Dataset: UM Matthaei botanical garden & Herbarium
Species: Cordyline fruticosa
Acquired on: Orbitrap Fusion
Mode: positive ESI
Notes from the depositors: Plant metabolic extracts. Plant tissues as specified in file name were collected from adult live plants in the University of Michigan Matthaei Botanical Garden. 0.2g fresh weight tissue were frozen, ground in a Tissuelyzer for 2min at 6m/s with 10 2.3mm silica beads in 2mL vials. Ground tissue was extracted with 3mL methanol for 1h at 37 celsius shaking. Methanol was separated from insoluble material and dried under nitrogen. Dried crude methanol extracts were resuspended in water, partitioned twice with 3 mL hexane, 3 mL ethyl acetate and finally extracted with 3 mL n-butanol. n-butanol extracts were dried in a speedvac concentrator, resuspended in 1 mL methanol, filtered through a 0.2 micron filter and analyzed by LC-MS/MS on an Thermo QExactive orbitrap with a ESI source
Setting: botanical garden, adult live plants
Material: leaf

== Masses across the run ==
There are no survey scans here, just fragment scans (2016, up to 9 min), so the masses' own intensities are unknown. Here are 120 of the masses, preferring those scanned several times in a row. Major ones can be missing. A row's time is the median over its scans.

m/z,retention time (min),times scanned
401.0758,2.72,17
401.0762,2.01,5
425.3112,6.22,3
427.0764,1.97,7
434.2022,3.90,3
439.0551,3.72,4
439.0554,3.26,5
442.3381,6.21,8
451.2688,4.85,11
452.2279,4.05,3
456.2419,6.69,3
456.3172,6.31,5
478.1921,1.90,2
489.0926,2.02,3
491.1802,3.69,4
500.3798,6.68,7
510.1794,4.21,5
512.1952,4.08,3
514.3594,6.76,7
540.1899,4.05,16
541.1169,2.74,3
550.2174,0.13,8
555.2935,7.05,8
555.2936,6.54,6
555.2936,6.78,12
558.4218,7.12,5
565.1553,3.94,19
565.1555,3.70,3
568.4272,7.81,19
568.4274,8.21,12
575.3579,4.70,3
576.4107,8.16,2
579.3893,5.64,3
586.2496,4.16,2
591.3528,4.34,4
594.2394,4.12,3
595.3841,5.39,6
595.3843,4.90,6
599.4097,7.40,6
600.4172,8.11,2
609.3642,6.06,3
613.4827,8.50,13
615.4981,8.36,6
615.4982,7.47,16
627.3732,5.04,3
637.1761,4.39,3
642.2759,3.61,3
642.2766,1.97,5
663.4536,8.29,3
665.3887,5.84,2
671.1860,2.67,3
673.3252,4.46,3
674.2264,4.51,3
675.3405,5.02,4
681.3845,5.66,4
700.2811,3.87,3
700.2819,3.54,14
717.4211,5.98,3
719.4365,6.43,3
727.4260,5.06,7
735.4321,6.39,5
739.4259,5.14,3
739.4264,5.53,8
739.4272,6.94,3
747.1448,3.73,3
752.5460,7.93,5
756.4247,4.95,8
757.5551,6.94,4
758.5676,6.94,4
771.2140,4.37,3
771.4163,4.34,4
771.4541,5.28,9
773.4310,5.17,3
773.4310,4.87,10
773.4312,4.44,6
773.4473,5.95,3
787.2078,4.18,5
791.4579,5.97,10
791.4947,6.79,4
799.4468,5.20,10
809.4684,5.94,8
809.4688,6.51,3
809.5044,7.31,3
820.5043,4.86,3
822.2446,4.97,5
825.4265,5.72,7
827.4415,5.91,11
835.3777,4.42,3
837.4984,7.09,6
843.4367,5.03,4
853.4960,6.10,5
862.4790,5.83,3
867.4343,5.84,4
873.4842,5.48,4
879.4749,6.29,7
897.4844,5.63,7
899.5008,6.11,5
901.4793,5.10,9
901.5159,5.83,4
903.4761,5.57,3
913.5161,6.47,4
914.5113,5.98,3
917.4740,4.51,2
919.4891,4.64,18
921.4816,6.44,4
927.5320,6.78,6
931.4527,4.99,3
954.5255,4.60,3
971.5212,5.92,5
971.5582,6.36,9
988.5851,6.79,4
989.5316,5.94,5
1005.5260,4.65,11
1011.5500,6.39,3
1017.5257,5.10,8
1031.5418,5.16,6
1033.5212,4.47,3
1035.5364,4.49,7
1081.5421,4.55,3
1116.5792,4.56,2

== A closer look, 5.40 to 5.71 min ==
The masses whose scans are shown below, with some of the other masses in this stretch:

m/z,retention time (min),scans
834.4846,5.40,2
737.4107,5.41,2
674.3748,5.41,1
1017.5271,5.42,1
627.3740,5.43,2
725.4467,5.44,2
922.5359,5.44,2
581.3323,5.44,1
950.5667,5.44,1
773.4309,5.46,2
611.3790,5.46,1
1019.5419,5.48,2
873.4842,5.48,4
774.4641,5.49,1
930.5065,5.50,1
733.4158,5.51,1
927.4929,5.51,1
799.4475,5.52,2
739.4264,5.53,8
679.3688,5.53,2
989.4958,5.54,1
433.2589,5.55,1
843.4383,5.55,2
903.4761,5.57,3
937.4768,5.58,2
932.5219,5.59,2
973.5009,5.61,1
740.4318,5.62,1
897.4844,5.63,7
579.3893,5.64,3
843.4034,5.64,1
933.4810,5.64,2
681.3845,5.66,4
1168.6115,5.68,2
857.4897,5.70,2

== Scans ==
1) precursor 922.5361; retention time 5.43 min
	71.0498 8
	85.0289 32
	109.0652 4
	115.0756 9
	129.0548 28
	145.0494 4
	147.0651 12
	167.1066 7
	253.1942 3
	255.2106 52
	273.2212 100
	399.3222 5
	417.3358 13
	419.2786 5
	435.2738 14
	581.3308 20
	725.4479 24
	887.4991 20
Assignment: Tentatively CC(CCC1(O)OC2CC3C4CCC5CC(OC6OC(CO)C(O)C(OC7OC(C)C(O)C(O)C7O)C6O)CCC5(C)C4CCC3(C)C2C1C)COC1OC(CO)C(O)C(O)C1O or a related isomer (C45H76O18, [M+NH4]+). Likely class: Steroids and steroid derivatives.
Peaks:
  887.4991 C45H75O17+ loss of H2O + NH3
  725.4479 C39H65O12+
  581.3308 C31H49O10+
  435.2738 C25H39O6+
  419.2786 C25H39O5+
  417.3358 C27H45O3+
  273.2212 C19H29O+
  255.2106 C19H27+
  167.1066 C10H15O2+
  147.0651 C6H11O4+
  129.0548 C6H9O3+
  115.0756 C6H11O2+
  85.0289 C4H5O2+
  71.0498 C4H7O+

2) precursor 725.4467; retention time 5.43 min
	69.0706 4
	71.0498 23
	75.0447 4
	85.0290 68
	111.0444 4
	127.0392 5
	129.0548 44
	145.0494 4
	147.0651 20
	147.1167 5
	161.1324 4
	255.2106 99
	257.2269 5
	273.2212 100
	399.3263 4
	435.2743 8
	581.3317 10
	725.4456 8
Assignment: Tentatively CC1CCC2(OC1)OC1CC3C4CCC5CC(OC6OC(CO)C(OC7OC(C)C(O)C(O)C7O)C(O)C6O)CCC5(C)C4CCC3(C)C1C2C or a related isomer (C39H64O12, [M+H]+). Likely class: Steroids and steroid derivatives.
Peaks:
  725.4456 precursor
  581.3317 C31H49O10+
  435.2743 C25H39O6+
  399.3263 C27H43O2+
  273.2212 C19H29O+
  257.2269 C19H29+
  255.2106 C19H27+
  147.1167 C11H15+
  147.0651 C6H11O4+
  129.0548 C6H9O3+
  111.0444 C6H7O2+
  85.0290 C4H5O2+
  75.0447 C3H7O2+
  71.0498 C4H7O+
  69.0706 C5H9+

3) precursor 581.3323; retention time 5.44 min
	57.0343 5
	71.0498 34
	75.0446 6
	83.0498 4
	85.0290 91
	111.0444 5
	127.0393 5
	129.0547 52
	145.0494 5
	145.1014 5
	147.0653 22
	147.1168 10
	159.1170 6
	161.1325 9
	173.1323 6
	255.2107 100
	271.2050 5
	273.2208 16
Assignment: Tentative composition C31H49O10+.
Peaks:
  273.2208 C19H29O+
  271.2050 C19H27O+
  255.2107 C19H27+
  173.1323 C13H17+
  161.1325 C12H17+
  159.1170 C12H15+
  147.1168 C11H15+
  147.0653 C6H11O4+
  145.1014 C11H13+
  145.0494 C6H9O4+
  129.0547 C6H9O3+
  111.0444 C6H7O2+
  85.0290 C4H5O2+
  83.0498 C5H7O+
  75.0446 C3H7O2+
  71.0498 C4H7O+
  57.0343 C3H5O+

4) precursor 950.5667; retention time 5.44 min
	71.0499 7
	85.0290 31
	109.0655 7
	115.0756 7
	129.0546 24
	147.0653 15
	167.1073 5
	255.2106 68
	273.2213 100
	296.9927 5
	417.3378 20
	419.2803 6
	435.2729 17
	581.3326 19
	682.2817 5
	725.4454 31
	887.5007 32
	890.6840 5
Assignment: Tentative composition C47H84NO18+.
Peaks:
  887.5007 C45H75O17+
  725.4454 C39H65O12+
  581.3326 C31H49O10+
  435.2729 C25H39O6+
  419.2803 C25H39O5+
  417.3378 C27H45O3+
  273.2213 C19H29O+
  255.2106 C19H27+
  167.1073 C10H15O2+
  147.0653 C6H11O4+
  129.0546 C6H9O3+
  115.0756 C6H11O2+
  109.0655 C7H9O+
  85.0290 C4H5O2+
  71.0499 C4H7O+

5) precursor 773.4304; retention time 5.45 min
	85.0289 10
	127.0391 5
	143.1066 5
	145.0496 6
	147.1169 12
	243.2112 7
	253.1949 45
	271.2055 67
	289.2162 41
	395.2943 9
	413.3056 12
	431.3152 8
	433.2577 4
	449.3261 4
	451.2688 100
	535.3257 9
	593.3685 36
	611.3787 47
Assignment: Ion C39H65O15+, likely [M+H]+ of C39H64O15; structure open. Likely class: Steroids and steroid derivatives.
Peaks:
  611.3787 C33H55O10+
  593.3685 C33H53O9+
  535.3257 C30H47O8+
  451.2688 C25H39O7+
  433.2577 C25H37O6+
  431.3152 C27H43O4+
  413.3056 C27H41O3+
  395.2943 C27H39O2+
  289.2162 C19H29O2+
  271.2055 C19H27O+
  253.1949 C19H25+
  243.2112 C18H27+
  147.1169 C11H15+
  145.0496 C6H9O4+
  143.1066 C8H15O2+
  85.0289 C4H5O2+

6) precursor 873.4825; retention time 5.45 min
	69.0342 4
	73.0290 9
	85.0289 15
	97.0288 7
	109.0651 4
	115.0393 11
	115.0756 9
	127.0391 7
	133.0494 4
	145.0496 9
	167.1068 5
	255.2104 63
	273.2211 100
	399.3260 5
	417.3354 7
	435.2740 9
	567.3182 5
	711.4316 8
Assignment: Tentatively CC1CCC2(OC1)OC1CC3C4CCC5CC(OC6OC(COC7OCC(O)C(O)C7O)C(OC7OC(CO)C(O)C(O)C7O)C(O)C6O)CCC5(C)C4CCC3(C)C1C2C or a related isomer (C44H72O17, [M+H]+). Likely class: Steroids and steroid derivatives.
Peaks:
  711.4316 C38H63O12+
  567.3182 C30H47O10+
  435.2740 C25H39O6+
  417.3354 C27H45O3+
  399.3260 C27H43O2+
  273.2211 C19H29O+
  255.2104 C19H27+
  167.1068 C10H15O2+
  145.0496 C6H9O4+
  115.0756 C6H11O2+
  115.0393 C5H7O3+
  97.0288 C5H5O2+
  85.0289 C4H5O2+
  73.0290 C3H5O2+

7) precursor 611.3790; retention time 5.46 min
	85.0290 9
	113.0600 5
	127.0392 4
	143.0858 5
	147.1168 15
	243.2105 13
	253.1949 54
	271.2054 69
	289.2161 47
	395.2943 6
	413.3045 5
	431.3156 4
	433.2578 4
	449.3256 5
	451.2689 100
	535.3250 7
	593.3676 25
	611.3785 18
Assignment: Ion C33H55O10+, likely [M+H]+ of C33H54O10; structure open. Likely class: Steroids and steroid derivatives.
Peaks:
  611.3785 precursor
  593.3676 C33H53O9+ loss of H2O
  535.3250 C30H47O8+ loss of C3H8O2
  451.2689 C25H39O7+
  449.3256 C27H45O5+
  433.2578 C25H37O6+
  413.3045 C27H41O3+
  289.2161 C19H29O2+
  271.2054 C19H27O+
  253.1949 C19H25+
  243.2105 C18H27+
  147.1168 C11H15+
  143.0858 C11H11+
  113.0600 C6H9O2+
  85.0290 C4H5O2+

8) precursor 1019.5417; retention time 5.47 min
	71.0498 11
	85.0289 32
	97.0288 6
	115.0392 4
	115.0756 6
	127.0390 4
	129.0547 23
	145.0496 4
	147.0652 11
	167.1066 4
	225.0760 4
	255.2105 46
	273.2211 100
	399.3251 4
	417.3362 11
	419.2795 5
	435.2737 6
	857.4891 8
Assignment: Ion formula C50H83O21+; adduct and structure open.
Peaks:
  857.4891 C44H73O16+
  435.2737 C25H39O6+
  419.2795 C25H39O5+
  417.3362 C27H45O3+
  399.3251 C27H43O2+
  273.2211 C19H29O+
  255.2105 C19H27+
  225.0760 C11H13O5+
  167.1066 C10H15O2+
  147.0652 C6H11O4+
  145.0496 C6H9O4+
  129.0547 C6H9O3+
  115.0756 C6H11O2+
  115.0392 C5H7O3+
  97.0288 C5H5O2+
  85.0289 C4H5O2+
  71.0498 C4H7O+

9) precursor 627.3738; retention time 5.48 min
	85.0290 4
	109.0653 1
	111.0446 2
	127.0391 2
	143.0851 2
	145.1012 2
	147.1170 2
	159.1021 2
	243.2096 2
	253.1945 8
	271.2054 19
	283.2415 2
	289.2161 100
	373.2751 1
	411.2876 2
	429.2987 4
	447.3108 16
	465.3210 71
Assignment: Ion C33H55O11+, likely [M+H]+ of C33H54O11; structure open.
Peaks:
  465.3210 C27H45O6+
  447.3108 C27H43O5+
  429.2987 C27H41O4+
  289.2161 C19H29O2+
  271.2054 C19H27O+
  253.1945 C19H25+
  85.0290 C4H5O2+

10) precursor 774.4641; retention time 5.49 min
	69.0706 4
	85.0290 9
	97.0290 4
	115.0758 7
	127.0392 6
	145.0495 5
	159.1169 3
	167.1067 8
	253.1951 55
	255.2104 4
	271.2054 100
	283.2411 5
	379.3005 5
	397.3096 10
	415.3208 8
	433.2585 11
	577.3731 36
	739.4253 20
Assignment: Ion C39H68NO14+, likely [M+NH4]+ of C39H64O14; structure open.
Structure candidates for C39H64O14 [M+NH4]+, most likely first:
  0.18 CC(CCC1(O)OC2CC3C4CC=C5CC(OC6OC(CO)C(O)C(O)C6O)CCC5(C)C4CCC3(C)C2C1C)COC1OC(CO)C(O)C(O)C1O
  0.04 CC(CCC1(O)OC2CC3C4CC=C5CC(O)CCC5(C)C4CCC3(C)C2C1C)COC1OC(CO)C(O)C(O)C1OC1OC(CO)C(O)C(O)C1O (in silico)
  0.78 none of these
Peaks:
  739.4253 C39H63O13+ loss of H2O + NH3
  577.3731 C33H53O8+
  433.2585 C25H37O6+
  415.3208 C27H43O3+
  397.3096 C27H41O2+
  379.3005 C27H39O+
  283.2411 C21H31+
  271.2054 C19H27O+
  253.1951 C19H25+
  167.1067 C10H15O2+
  145.0495 C6H9O4+
  115.0758 C6H11O2+
  85.0290 C4H5O2+
  69.0706 C5H9+

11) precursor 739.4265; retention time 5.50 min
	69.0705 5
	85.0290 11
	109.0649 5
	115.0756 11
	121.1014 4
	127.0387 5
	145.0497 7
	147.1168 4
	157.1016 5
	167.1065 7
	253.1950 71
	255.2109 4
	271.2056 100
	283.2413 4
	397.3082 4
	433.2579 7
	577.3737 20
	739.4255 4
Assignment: Elutes with scan 10, and the two masses fit one molecule, C39H64O14, as [M+NH4]+ there and [M+H-H2O]+ here. That would make the ion C39H63O13+.
Peaks:
  739.4255 precursor
  577.3737 C33H53O8+
  433.2579 C25H37O6+
  283.2413 C21H31+
  271.2056 C19H27O+
  253.1950 C19H25+
  167.1065 C10H15O2+
  157.1016 C12H13+
  145.0497 C6H9O4+
  121.1014 C9H13+
  115.0756 C6H11O2+
  109.0649 C7H9O+
  85.0290 C4H5O2+
  69.0705 C5H9+

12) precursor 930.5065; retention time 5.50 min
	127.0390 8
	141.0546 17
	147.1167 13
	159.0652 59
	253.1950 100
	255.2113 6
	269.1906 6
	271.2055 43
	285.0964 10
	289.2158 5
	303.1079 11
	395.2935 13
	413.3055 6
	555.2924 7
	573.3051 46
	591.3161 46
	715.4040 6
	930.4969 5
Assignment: Ion C46H76NO18+, likely [M+NH4]+ of C46H72O18; structure open.
Structure candidates for C46H72O18 [M+NH4]+, most likely first:
  0.15 CC(=O)OC1C(O)COC(OC2CC(C)COC23OC2CC4C5CC=C6CC(OC7OC(CO)C(OC8OC(C)C(O)C(O)C8O)C(O)C7O)CCC6(C)C5CCC4(C)C2C3C)C1O
  0.07 CC1(C)CCC2(C(=O)O)C(O)CC3(C)C(=CCC4C5(C)CCC(OC6OCC(O)C(OC7OCC(O)C(O)C7O)C6OC6OC(CO)C(O)C(O)C6O)C(C)(C=O)C5CCC43C)C2C1
  0.04 CC(CCC(=O)C(C)C1C(=O)CC2C3CC=C4CC(OC5OC(CO)C(O)C(O)C5OC56OC(C)C(O)C(O)C5C6O)CCC4(C)C3CCC21C)COC1OC(CO)C(O)C(O)C1O
  0.74 none of these
Peaks:
  930.4969 precursor
  591.3161 C32H47O10+
  573.3051 C32H45O9+
  413.3055 C27H41O3+
  395.2935 C27H39O2+
  303.1079 C13H19O8+
  289.2158 C19H29O2+
  285.0964 C13H17O7+
  271.2055 C19H27O+
  269.1906 C19H25O+
  255.2113 C19H27+
  253.1950 C19H25+
  159.0652 C7H11O4+
  147.1167 C11H15+
  141.0546 C7H9O3+

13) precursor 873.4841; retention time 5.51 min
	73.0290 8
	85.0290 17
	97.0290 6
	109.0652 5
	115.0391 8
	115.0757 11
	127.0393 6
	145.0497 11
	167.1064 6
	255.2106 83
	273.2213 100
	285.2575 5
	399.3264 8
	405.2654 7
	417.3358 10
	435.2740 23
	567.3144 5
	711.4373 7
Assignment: Tentatively CC1CCC2(OC1)OC1CC3C4CCC5CC(OC6OC(COC7OCC(O)C(O)C7O)C(OC7OC(CO)C(O)C(O)C7O)C(O)C6O)CCC5(C)C4CCC3(C)C1C2C or a related isomer (C44H72O17, [M+H]+). Likely class: Steroids and steroid derivatives.
Peaks:
  567.3144 C30H47O10+
  435.2740 C25H39O6+
  417.3358 C27H45O3+
  405.2654 C24H37O5+
  399.3264 C27H43O2+
  285.2575 C21H33+
  273.2213 C19H29O+
  255.2106 C19H27+
  167.1064 C10H15O2+
  145.0497 C6H9O4+
  115.0757 C6H11O2+
  115.0391 C5H7O3+
  109.0652 C7H9O+
  97.0290 C5H5O2+
  85.0290 C4H5O2+
  73.0290 C3H5O2+

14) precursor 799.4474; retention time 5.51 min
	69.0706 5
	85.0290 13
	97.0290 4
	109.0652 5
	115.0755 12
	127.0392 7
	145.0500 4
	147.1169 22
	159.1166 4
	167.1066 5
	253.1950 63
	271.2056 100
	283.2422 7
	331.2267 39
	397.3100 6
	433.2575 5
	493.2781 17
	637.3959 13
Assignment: Ion C41H67O15+, likely [M+H]+ of C41H66O15; structure open. Likely class: Steroids and steroid derivatives.
Peaks:
  637.3959 C35H57O10+
  493.2781 C27H41O8+
  433.2575 C25H37O6+
  397.3100 C27H41O2+
  331.2267 C21H31O3+
  283.2422 C21H31+
  271.2056 C19H27O+
  253.1950 C19H25+
  167.1066 C10H15O2+
  147.1169 C11H15+
  145.0500 C6H9O4+
  115.0755 C6H11O2+
  109.0652 C7H9O+
  97.0290 C5H5O2+
  85.0290 C4H5O2+
  69.0706 C5H9+

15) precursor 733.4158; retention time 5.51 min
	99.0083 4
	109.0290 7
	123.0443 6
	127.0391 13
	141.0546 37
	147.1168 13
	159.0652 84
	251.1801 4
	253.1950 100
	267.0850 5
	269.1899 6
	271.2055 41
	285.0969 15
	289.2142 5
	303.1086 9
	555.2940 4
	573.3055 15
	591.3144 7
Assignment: Tentative composition C40H61O12+.
Peaks:
  591.3144 C32H47O10+
  573.3055 C32H45O9+
  303.1086 C13H19O8+
  285.0969 C13H17O7+
  271.2055 C19H27O+
  269.1899 C19H25O+
  253.1950 C19H25+
  159.0652 C7H11O4+
  147.1168 C11H15+
  141.0546 C7H9O3+
  123.0443 C7H7O2+
  109.0290 C6H5O2+
  99.0083 C4H3O3+

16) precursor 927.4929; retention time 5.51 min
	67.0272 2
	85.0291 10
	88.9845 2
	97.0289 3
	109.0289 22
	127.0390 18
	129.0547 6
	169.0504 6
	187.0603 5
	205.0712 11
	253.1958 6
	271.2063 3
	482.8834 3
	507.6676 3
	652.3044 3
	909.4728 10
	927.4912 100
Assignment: Elutes with scan 1, and together they fit one molecule, C45H76O18, as [M+NH4]+ there and [M+Na]+ here. Going by this scan only: Tentative composition C47H75O18+.
Peaks:
  927.4912 precursor
  271.2063 C19H27O+
  253.1958 C19H25+
  205.0712 C8H13O6+
  187.0603 C8H11O5+
  169.0504 C8H9O4+
  129.0547 C6H9O3+
  109.0289 C6H5O2+
  97.0289 C5H5O2+
  85.0291 C4H5O2+

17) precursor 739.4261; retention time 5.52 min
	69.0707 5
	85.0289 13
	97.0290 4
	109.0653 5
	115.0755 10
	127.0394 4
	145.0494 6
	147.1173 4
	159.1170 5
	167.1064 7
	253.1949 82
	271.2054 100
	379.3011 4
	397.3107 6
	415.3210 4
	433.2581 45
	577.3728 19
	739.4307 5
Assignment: Elutes with scan 10, and together they fit one molecule, C39H64O14, as [M+NH4]+ there and [M+H-H2O]+ here. So this ion is probably C39H63O13+.
Structure candidates, most likely first:
  0.09 Funkioside C, CC1CCC2(OC1)OC1CC3C4CC=C5CC(OC6OC(CO)C(OC7OC(CO)C(O)C(O)C7O)C(O)C6O)CCC5(C)C4CCC3(C)C1C2C as [M+H]+
  0.08 CC(CCC1(O)OC2CC3C4CC=C5CC(OC6OC(CO)C(O)C(O)C6O)CCC5(C)C4CCC3(C)C2C1C)COC1OC(CO)C(O)C(O)C1O as [M+H-H2O]+
  0.05 Melongoside F, CC1CCC2(OC1)OC1CC3C4CC=C5CC(OC6OC(CO)C(O)C(O)C6OC6OC(CO)C(O)C(O)C6O)CCC5(C)C4CCC3(C)C1C2C as [M+H]+
  0.78 none of these
Peaks:
  739.4307 precursor
  577.3728 C33H53O8+
  433.2581 C25H37O6+
  397.3107 C27H41O2+
  271.2054 C19H27O+
  253.1949 C19H25+
  167.1064 C10H15O2+
  159.1170 C12H15+
  147.1173 C11H15+
  145.0494 C6H9O4+
  115.0755 C6H11O2+
  109.0653 C7H9O+
  97.0290 C5H5O2+
  85.0289 C4H5O2+
  69.0707 C5H9+

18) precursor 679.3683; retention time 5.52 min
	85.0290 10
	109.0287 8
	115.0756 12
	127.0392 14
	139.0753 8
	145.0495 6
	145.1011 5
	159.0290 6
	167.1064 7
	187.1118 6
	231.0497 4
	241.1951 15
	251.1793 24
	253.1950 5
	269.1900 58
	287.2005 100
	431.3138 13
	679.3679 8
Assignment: Ion C36H55O12+, likely [M+H]+ of C36H54O12; structure open. Likely class: Steroids and steroid derivatives.
Peaks:
  679.3679 precursor
  431.3138 C27H43O4+
  287.2005 C19H27O2+
  269.1900 C19H25O+
  253.1950 C19H25+
  251.1793 C19H23+
  241.1951 C18H25+
  231.0497 C9H11O7+
  187.1118 C13H15O+
  167.1064 C10H15O2+
  159.0290 C6H7O5+
  145.1011 C11H13+
  145.0495 C6H9O4+
  139.0753 C8H11O2+
  115.0756 C6H11O2+
  109.0287 C6H5O2+
  85.0290 C4H5O2+

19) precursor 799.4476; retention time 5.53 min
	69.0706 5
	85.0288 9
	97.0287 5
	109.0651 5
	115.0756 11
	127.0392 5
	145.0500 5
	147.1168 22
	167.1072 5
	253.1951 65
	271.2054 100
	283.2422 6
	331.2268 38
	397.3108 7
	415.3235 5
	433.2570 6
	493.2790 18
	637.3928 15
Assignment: Ion C41H67O15+, likely [M+H]+ of C41H66O15; structure open. Likely class: Steroids and steroid derivatives.
Peaks:
  637.3928 C35H57O10+
  493.2790 C27H41O8+
  433.2570 C25H37O6+
  397.3108 C27H41O2+
  331.2268 C21H31O3+
  283.2422 C21H31+
  271.2054 C19H27O+
  253.1951 C19H25+
  167.1072 C10H15O2+
  147.1168 C11H15+
  145.0500 C6H9O4+
  115.0756 C6H11O2+
  109.0651 C7H9O+
  97.0287 C5H5O2+
  85.0288 C4H5O2+
  69.0706 C5H9+

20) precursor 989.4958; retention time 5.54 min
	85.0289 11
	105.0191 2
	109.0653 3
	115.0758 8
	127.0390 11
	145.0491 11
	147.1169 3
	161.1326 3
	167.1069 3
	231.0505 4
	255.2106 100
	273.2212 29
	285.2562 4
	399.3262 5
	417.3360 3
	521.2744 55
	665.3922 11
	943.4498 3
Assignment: Ion C48H77O21+, likely [M+H]+ of C48H76O21; structure open.
Peaks:
  665.3922 C36H57O11+
  399.3262 C27H43O2+
  273.2212 C19H29O+
  255.2106 C19H27+
  231.0505 C9H11O7+
  145.0491 C6H9O4+
  115.0758 C6H11O2+
  85.0289 C4H5O2+

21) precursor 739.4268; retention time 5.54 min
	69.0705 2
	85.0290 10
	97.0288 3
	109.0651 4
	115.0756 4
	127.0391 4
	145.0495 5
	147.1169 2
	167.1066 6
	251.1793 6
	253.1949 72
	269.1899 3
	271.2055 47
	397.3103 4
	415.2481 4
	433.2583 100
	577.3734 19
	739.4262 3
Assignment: Appears at about the same time as scan 10, and together they fit one molecule, C39H64O14, as [M+NH4]+ there and [M+H-H2O]+ here. Tentatively CC(CCC1(O)OC2CC3C4CC=C5CC(OC6OC(CO)C(O)C(O)C6O)CCC5(C)C4CCC3(C)C2C1C)COC1OC(CO)C(O)C(O)C1O or a related isomer (C39H64O14, [M+H-H2O]+). Likely class: Steroids and steroid derivatives.
Structure candidates, most likely first:
  0.12 CC(CCC1(O)OC2CC3C4CC=C5CC(OC6OC(CO)C(O)C(O)C6O)CCC5(C)C4CCC3(C)C2C1C)COC1OC(CO)C(O)C(O)C1O as [M+H-H2O]+
  0.12 Funkioside C, CC1CCC2(OC1)OC1CC3C4CC=C5CC(OC6OC(CO)C(OC7OC(CO)C(O)C(O)C7O)C(O)C6O)CCC5(C)C4CCC3(C)C1C2C as [M+H]+
  0.07 Melongoside F, CC1CCC2(OC1)OC1CC3C4CC=C5CC(OC6OC(CO)C(O)C(O)C6OC6OC(CO)C(O)C(O)C6O)CCC5(C)C4CCC3(C)C1C2C as [M+H]+
  0.04 CC1CCC2(OC1)OC1CC3C4CC=C5CC(OC6OC(CO)C(O)C(OC7OC(CO)C(O)C(O)C7O)C6O)CCC5(C)C4CCC3(C)C1C2C as [M+H]+
  0.65 none of these
Peaks:
  739.4262 precursor
  577.3734 C33H53O8+
  433.2583 C25H37O6+
  397.3103 C27H41O2+
  271.2055 C19H27O+
  253.1949 C19H25+
  251.1793 C19H23+
  167.1066 C10H15O2+
  145.0495 C6H9O4+
  109.0651 C7H9O+
  85.0290 C4H5O2+

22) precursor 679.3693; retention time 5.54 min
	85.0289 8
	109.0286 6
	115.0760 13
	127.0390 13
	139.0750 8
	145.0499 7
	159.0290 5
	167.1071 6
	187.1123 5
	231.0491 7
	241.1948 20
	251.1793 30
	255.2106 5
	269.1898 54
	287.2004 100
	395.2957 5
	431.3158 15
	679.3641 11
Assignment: Ion C36H55O12+, likely [M+H]+ of C36H54O12; structure open. Likely class: Steroids and steroid derivatives.
Peaks:
  679.3641 precursor
  431.3158 C27H43O4+
  395.2957 C27H39O2+
  287.2004 C19H27O2+
  269.1898 C19H25O+
  255.2106 C19H27+
  251.1793 C19H23+
  241.1948 C18H25+
  231.0491 C9H11O7+
  187.1123 C13H15O+
  167.1071 C10H15O2+
  159.0290 C6H7O5+
  145.0499 C6H9O4+
  139.0750 C8H11O2+
  115.0760 C6H11O2+
  109.0286 C6H5O2+
  85.0289 C4H5O2+

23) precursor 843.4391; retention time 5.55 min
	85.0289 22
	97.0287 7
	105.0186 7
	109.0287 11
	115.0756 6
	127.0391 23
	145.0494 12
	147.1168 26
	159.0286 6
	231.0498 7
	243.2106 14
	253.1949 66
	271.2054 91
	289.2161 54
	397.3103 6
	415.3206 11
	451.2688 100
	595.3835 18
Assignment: Ion C42H67O17+, likely [M+H]+ of C42H66O17; structure open. Likely class: Steroids and steroid derivatives.
Peaks:
  595.3835 C33H55O9+
  451.2688 C25H39O7+
  415.3206 C27H43O3+
  397.3103 C27H41O2+
  289.2161 C19H29O2+
  271.2054 C19H27O+
  253.1949 C19H25+
  243.2106 C18H27+
  231.0498 C9H11O7+
  159.0286 C6H7O5+
  147.1168 C11H15+
  145.0494 C6H9O4+
  115.0756 C6H11O2+
  109.0287 C6H5O2+
  105.0186 C3H5O4+
  97.0287 C5H5O2+
  85.0289 C4H5O2+

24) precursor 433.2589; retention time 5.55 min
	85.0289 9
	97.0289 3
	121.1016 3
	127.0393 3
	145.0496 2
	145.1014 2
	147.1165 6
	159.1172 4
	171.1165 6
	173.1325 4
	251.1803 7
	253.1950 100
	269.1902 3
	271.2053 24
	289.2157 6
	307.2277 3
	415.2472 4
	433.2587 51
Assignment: Ion formula C25H37O6+; adduct and structure open. Likely class: Steroids and steroid derivatives. Possibly formed in the source.
Peaks:
  433.2587 precursor
  289.2157 C19H29O2+
  271.2053 C19H27O+
  253.1950 C19H25+
  251.1803 C19H23+
  173.1325 C13H17+
  171.1165 C13H15+
  147.1165 C11H15+
  85.0289 C4H5O2+

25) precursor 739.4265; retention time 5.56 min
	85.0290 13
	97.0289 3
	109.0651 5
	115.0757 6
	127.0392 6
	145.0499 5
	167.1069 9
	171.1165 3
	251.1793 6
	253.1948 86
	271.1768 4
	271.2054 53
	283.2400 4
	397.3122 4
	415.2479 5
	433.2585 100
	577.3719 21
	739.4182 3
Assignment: Appears at about the same time as scan 10, and together they fit one molecule, C39H64O14, as [M+NH4]+ there and [M+H-H2O]+ here. That would make the ion C39H63O13+.
Structure candidates, most likely first:
  0.09 Funkioside C, CC1CCC2(OC1)OC1CC3C4CC=C5CC(OC6OC(CO)C(OC7OC(CO)C(O)C(O)C7O)C(O)C6O)CCC5(C)C4CCC3(C)C1C2C as [M+H]+
  0.08 CC(CCC1(O)OC2CC3C4CC=C5CC(OC6OC(CO)C(O)C(O)C6O)CCC5(C)C4CCC3(C)C2C1C)COC1OC(CO)C(O)C(O)C1O as [M+H-H2O]+
  0.05 Melongoside F, CC1CCC2(OC1)OC1CC3C4CC=C5CC(OC6OC(CO)C(O)C(O)C6OC6OC(CO)C(O)C(O)C6O)CCC5(C)C4CCC3(C)C1C2C as [M+H]+
  0.78 none of these
Peaks:
  739.4182 precursor
  577.3719 C33H53O8+
  433.2585 C25H37O6+
  415.2479 C25H35O5+
  397.3122 C27H41O2+
  271.2054 C19H27O+
  253.1948 C19H25+
  251.1793 C19H23+
  167.1069 C10H15O2+
  145.0499 C6H9O4+
  115.0757 C6H11O2+
  109.0651 C7H9O+
  85.0290 C4H5O2+

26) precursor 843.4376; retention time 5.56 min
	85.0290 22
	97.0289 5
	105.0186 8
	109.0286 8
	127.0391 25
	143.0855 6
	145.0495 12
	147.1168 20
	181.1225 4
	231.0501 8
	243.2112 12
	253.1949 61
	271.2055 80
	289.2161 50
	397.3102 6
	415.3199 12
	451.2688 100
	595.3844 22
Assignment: Ion C42H67O17+, likely [M+H]+ of C42H66O17; structure open. Likely class: Steroids and steroid derivatives.
Peaks:
  595.3844 C33H55O9+
  451.2688 C25H39O7+
  415.3199 C27H43O3+
  397.3102 C27H41O2+
  289.2161 C19H29O2+
  271.2055 C19H27O+
  253.1949 C19H25+
  243.2112 C18H27+
  231.0501 C9H11O7+
  181.1225 C11H17O2+
  147.1168 C11H15+
  145.0495 C6H9O4+
  143.0855 C11H11+
  109.0286 C6H5O2+
  105.0186 C3H5O4+
  97.0289 C5H5O2+
  85.0290 C4H5O2+

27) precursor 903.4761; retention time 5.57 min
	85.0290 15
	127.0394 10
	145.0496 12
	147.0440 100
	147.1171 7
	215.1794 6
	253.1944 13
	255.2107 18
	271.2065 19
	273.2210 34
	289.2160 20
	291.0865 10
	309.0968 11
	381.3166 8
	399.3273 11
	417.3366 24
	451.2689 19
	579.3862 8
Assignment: Low-mass fragments fit 147.1171 C11H15+, 85.0290 C4H5O2+.

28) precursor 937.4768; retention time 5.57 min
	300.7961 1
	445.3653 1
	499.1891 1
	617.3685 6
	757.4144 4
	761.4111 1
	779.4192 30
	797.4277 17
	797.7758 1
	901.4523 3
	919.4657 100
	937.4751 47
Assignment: Tentative composition C46H74NaO18+.
Peaks:
  937.4751 precursor
  919.4657 C46H72NaO17+ loss of H2O
  797.4277 C39H66NaO15+

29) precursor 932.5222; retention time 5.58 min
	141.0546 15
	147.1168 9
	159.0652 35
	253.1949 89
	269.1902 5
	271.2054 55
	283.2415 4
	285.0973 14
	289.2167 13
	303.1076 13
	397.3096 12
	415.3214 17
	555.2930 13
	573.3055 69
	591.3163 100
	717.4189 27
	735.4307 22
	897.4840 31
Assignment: Ion C46H78NO18+, likely [M+NH4]+ of C46H74O18; structure open.
Peaks:
  897.4840 C46H73O17+ loss of H2O + NH3
  735.4307 C40H63O12+
  591.3163 C32H47O10+
  415.3214 C27H43O3+
  397.3096 C27H41O2+
  303.1076 C13H19O8+
  289.2167 C19H29O2+
  285.0973 C13H17O7+
  271.2054 C19H27O+
  269.1902 C19H25O+
  253.1949 C19H25+
  159.0652 C7H11O4+
  147.1168 C11H15+
  141.0546 C7H9O3+

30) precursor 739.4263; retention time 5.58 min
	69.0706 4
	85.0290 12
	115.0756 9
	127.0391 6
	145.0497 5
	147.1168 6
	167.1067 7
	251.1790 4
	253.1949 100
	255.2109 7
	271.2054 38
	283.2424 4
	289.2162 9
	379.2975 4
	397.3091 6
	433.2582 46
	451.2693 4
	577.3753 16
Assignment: Comes out with scan 10, and together they fit one molecule, C39H64O14, as [M+NH4]+ there and [M+H-H2O]+ here. Tentatively CC(CCC1(O)OC2CC3C4CC=C5CC(OC6OC(CO)C(O)C(O)C6O)CCC5(C)C4CCC3(C)C2C1C)COC1OC(CO)C(O)C(O)C1O or a related isomer (C39H64O14, [M+H-H2O]+).
Structure candidates, most likely first:
  0.13 CC(CCC1(O)OC2CC3C4CC=C5CC(OC6OC(CO)C(O)C(O)C6O)CCC5(C)C4CCC3(C)C2C1C)COC1OC(CO)C(O)C(O)C1O as [M+H-H2O]+
  0.13 Funkioside C, CC1CCC2(OC1)OC1CC3C4CC=C5CC(OC6OC(CO)C(OC7OC(CO)C(O)C(O)C7O)C(O)C6O)CCC5(C)C4CCC3(C)C1C2C as [M+H]+
  0.07 Melongoside F, CC1CCC2(OC1)OC1CC3C4CC=C5CC(OC6OC(CO)C(O)C(O)C6OC6OC(CO)C(O)C(O)C6O)CCC5(C)C4CCC3(C)C1C2C as [M+H]+
  0.04 CC1CCC2(OC1)OC1CC3C4CC=C5CC(OC6OC(CO)C(O)C(OC7OC(CO)C(O)C(O)C7O)C6O)CCC5(C)C4CCC3(C)C1C2C as [M+H]+
  0.63 none of these
Peaks:
  577.3753 C33H53O8+
  433.2582 C25H37O6+
  397.3091 C27H41O2+
  289.2162 C19H29O2+
  271.2054 C19H27O+
  255.2109 C19H27+
  253.1949 C19H25+
  251.1790 C19H23+
  167.1067 C10H15O2+
  147.1168 C11H15+
  145.0497 C6H9O4+
  115.0756 C6H11O2+
  85.0290 C4H5O2+
  69.0706 C5H9+

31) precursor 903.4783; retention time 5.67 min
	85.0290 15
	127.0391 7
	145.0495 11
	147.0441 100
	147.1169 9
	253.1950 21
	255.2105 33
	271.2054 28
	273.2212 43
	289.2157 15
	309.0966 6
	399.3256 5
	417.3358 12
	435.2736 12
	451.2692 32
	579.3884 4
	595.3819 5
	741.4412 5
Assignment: Low-mass fragments fit 147.1169 C11H15+, 85.0290 C4H5O2+.

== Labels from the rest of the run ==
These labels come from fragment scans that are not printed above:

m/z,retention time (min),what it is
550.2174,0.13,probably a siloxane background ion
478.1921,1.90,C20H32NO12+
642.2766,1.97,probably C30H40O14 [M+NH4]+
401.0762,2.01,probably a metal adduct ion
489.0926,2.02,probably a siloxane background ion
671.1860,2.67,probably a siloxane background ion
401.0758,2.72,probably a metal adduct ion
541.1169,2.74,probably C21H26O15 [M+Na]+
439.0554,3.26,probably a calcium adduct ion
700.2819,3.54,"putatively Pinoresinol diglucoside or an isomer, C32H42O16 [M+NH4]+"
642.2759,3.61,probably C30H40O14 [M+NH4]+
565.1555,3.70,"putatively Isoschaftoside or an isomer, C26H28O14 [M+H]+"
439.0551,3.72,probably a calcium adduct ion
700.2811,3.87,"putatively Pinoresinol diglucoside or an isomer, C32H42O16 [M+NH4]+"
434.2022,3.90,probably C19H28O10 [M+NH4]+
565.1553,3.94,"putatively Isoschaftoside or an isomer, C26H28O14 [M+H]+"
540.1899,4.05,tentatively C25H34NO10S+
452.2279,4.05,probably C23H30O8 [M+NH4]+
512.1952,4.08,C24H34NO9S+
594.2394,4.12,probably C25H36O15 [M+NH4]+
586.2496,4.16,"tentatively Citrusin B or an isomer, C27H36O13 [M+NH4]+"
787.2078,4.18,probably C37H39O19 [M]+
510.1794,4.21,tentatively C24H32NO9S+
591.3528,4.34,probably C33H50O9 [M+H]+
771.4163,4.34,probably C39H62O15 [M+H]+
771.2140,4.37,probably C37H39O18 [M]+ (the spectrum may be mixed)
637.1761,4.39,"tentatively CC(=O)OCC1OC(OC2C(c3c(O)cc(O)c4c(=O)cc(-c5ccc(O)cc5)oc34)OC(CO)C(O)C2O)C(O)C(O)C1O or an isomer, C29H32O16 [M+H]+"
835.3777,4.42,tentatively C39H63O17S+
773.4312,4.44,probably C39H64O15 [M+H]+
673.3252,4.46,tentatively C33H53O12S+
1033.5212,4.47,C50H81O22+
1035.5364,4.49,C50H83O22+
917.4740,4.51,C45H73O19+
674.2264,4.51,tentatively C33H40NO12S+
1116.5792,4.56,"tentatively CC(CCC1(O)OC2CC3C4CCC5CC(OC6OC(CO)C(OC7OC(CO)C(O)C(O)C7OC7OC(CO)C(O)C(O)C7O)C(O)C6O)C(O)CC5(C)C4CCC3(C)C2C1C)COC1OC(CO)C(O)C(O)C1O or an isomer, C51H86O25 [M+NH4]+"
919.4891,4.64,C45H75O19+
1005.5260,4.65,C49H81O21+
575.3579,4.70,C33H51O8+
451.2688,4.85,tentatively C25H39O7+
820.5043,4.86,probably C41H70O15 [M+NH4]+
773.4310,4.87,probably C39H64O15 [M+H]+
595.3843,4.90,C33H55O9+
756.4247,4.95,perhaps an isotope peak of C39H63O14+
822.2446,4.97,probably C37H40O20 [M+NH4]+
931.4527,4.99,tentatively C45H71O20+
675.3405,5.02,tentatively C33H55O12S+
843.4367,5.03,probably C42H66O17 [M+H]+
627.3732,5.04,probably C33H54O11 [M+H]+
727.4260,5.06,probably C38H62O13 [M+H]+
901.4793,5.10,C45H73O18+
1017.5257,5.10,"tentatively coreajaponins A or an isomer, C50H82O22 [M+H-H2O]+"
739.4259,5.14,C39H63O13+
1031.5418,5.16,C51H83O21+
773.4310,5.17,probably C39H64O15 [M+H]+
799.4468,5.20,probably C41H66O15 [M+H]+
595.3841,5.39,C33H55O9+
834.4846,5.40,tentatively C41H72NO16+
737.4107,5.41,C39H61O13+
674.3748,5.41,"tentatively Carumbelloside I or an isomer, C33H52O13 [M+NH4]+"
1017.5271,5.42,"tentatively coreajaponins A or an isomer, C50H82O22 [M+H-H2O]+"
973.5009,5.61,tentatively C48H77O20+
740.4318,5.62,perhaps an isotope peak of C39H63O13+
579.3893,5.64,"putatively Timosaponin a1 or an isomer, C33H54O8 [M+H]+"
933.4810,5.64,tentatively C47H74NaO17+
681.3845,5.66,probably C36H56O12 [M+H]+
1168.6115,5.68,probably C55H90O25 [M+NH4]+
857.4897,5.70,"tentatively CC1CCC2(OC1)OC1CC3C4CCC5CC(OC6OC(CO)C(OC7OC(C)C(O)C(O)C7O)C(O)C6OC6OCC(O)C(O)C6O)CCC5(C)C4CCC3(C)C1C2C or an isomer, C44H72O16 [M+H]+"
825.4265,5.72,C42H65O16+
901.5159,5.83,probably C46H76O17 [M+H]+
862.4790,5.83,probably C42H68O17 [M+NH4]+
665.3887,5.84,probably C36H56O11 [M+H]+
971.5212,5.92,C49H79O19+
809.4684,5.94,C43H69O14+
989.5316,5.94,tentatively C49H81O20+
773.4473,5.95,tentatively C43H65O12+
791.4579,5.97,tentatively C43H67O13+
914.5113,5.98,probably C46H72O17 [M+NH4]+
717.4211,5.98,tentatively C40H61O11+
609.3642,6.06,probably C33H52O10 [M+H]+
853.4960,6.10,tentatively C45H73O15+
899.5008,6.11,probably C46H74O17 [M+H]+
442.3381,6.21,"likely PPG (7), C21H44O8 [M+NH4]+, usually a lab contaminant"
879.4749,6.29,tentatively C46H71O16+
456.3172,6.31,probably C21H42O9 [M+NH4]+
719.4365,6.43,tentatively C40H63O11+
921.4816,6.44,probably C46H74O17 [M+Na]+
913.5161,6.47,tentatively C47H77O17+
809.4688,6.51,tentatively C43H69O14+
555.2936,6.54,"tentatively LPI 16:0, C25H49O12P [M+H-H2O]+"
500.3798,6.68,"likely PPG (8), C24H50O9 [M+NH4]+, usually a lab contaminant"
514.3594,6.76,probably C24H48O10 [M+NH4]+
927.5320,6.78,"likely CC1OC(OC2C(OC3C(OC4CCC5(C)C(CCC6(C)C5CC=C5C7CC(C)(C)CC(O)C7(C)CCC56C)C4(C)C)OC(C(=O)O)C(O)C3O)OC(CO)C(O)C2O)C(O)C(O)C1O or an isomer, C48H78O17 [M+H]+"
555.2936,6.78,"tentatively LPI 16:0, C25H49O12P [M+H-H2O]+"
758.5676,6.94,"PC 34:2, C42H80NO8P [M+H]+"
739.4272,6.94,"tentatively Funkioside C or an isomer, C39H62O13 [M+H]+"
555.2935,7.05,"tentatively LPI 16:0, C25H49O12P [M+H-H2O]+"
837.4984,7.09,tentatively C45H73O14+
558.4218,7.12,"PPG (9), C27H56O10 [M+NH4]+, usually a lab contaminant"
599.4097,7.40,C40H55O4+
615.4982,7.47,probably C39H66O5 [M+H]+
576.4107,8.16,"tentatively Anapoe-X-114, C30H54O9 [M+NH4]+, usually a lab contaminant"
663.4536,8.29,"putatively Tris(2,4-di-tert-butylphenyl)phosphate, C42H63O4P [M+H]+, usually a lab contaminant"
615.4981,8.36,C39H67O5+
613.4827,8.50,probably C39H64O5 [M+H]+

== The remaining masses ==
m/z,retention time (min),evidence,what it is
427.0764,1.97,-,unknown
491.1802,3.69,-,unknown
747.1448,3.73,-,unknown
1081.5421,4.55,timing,probably [M+H-H2O]+ of the molecule that gives 1116.5792 (C51H86O25)
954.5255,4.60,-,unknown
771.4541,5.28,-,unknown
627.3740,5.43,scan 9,probably C33H54O11 [M+H]+
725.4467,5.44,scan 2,"tentatively CC1CCC2(OC1)OC1CC3C4CCC5CC(OC6OC(CO)C(OC7OC(C)C(O)C(O)C7O)C(O)C6O)CCC5(C)C4CCC3(C)C1C2C or an isomer, C39H64O12 [M+H]+"
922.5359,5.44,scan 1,"tentatively CC(CCC1(O)OC2CC3C4CCC5CC(OC6OC(CO)C(O)C(OC7OC(C)C(O)C(O)C7O)C6O)CCC5(C)C4CCC3(C)C2C1C)COC1OC(CO)C(O)C(O)C1O or an isomer, C45H76O18 [M+NH4]+"
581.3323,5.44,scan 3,tentatively C31H49O10+
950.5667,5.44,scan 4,tentatively C47H84NO18+
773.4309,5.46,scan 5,probably C39H64O15 [M+H]+
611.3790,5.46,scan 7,probably C33H54O10 [M+H]+
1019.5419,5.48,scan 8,C50H83O21+
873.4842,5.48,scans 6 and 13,"tentatively CC1CCC2(OC1)OC1CC3C4CCC5CC(OC6OC(COC7OCC(O)C(O)C7O)C(OC7OC(CO)C(O)C(O)C7O)C(O)C6O)CCC5(C)C4CCC3(C)C1C2C or an isomer, C44H72O17 [M+H]+"
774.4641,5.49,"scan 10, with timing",probably [M+NH4]+ of the molecule that gives 739.4264 (C39H64O14)
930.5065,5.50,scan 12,probably C46H72O18 [M+NH4]+
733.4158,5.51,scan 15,tentatively C40H61O12+
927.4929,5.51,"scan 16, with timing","tentatively C47H75O18+, though it may just be [M+Na]+ of the molecule that gives 922.5359 (C45H76O18)"
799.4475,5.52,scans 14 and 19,probably C41H66O15 [M+H]+
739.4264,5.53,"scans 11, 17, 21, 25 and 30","tentatively CC(CCC1(O)OC2CC3C4CC=C5CC(OC6OC(CO)C(O)C(O)C6O)CCC5(C)C4CCC3(C)C2C1C)COC1OC(CO)C(O)C(O)C1O or an isomer, C39H64O14 [M+H-H2O]+"
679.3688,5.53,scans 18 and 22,probably C36H54O12 [M+H]+
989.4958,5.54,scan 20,probably C48H76O21 [M+H]+
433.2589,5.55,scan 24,C25H37O6+
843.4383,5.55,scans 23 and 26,probably C42H66O17 [M+H]+
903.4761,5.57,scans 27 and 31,unknown
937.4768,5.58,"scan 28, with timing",probably [M+Na]+ of the molecule that gives 932.5219 (C46H74O18)
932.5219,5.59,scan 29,probably C46H74O18 [M+NH4]+
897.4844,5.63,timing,probably [M+H-H2O]+ of the molecule that gives 932.5219 (C46H74O18)
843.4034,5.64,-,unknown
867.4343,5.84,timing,probably [M+Na]+ of the molecule that gives 862.4790 (C42H68O17)
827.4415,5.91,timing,probably [M+H-H2O]+ of the molecule that gives 862.4790 (C42H68O17)
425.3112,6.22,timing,"probably [M+H]+ of the molecule that gives 442.3381 (likely PPG (7)), usually a lab contaminant"
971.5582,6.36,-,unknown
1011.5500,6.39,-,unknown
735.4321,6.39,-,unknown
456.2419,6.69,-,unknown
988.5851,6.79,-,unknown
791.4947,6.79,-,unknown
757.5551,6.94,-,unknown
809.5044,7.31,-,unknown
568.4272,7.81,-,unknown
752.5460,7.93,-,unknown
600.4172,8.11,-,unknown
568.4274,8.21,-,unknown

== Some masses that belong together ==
- At 4.56 min, 2 masses probably come from one molecule, tentatively CC(CCC1(O)OC2CC3C4CCC5CC(OC6OC(CO)C(OC7OC(CO)C(O)C(O)C7OC7OC(CO)C(O)C(O)C7O)C(O)C6O)C(O)CC5(C)C4CCC3(C)C2C1C)COC1OC(CO)C(O)C(O)C1O or an isomer (C51H86O25): 1116.5792 [M+NH4]+ and 1081.5421 [M+H-H2O]+.
- At 5.53 min, 2 masses probably come from one molecule, tentatively CC(CCC1(O)OC2CC3C4CC=C5CC(OC6OC(CO)C(O)C(O)C6O)CCC5(C)C4CCC3(C)C2C1C)COC1OC(CO)C(O)C(O)C1O or an isomer (C39H64O14): 739.4264 [M+H-H2O]+ and 774.4641 [M+NH4]+.
- At 5.59 min, 3 masses probably come from one molecule, C46H74O18: 932.5219 [M+NH4]+, 937.4768 [M+Na]+ and 897.4844 [M+H-H2O]+.
- At 5.83 min, 3 masses probably come from one molecule, C42H68O17: 862.4790 [M+NH4]+, 867.4343 [M+Na]+ and 827.4415 [M+H-H2O]+.
- At 6.21 min, 2 masses probably come from one molecule, likely PPG (7) (C21H44O8), usually a lab contaminant: 442.3381 [M+NH4]+ and 425.3112 [M+H]+.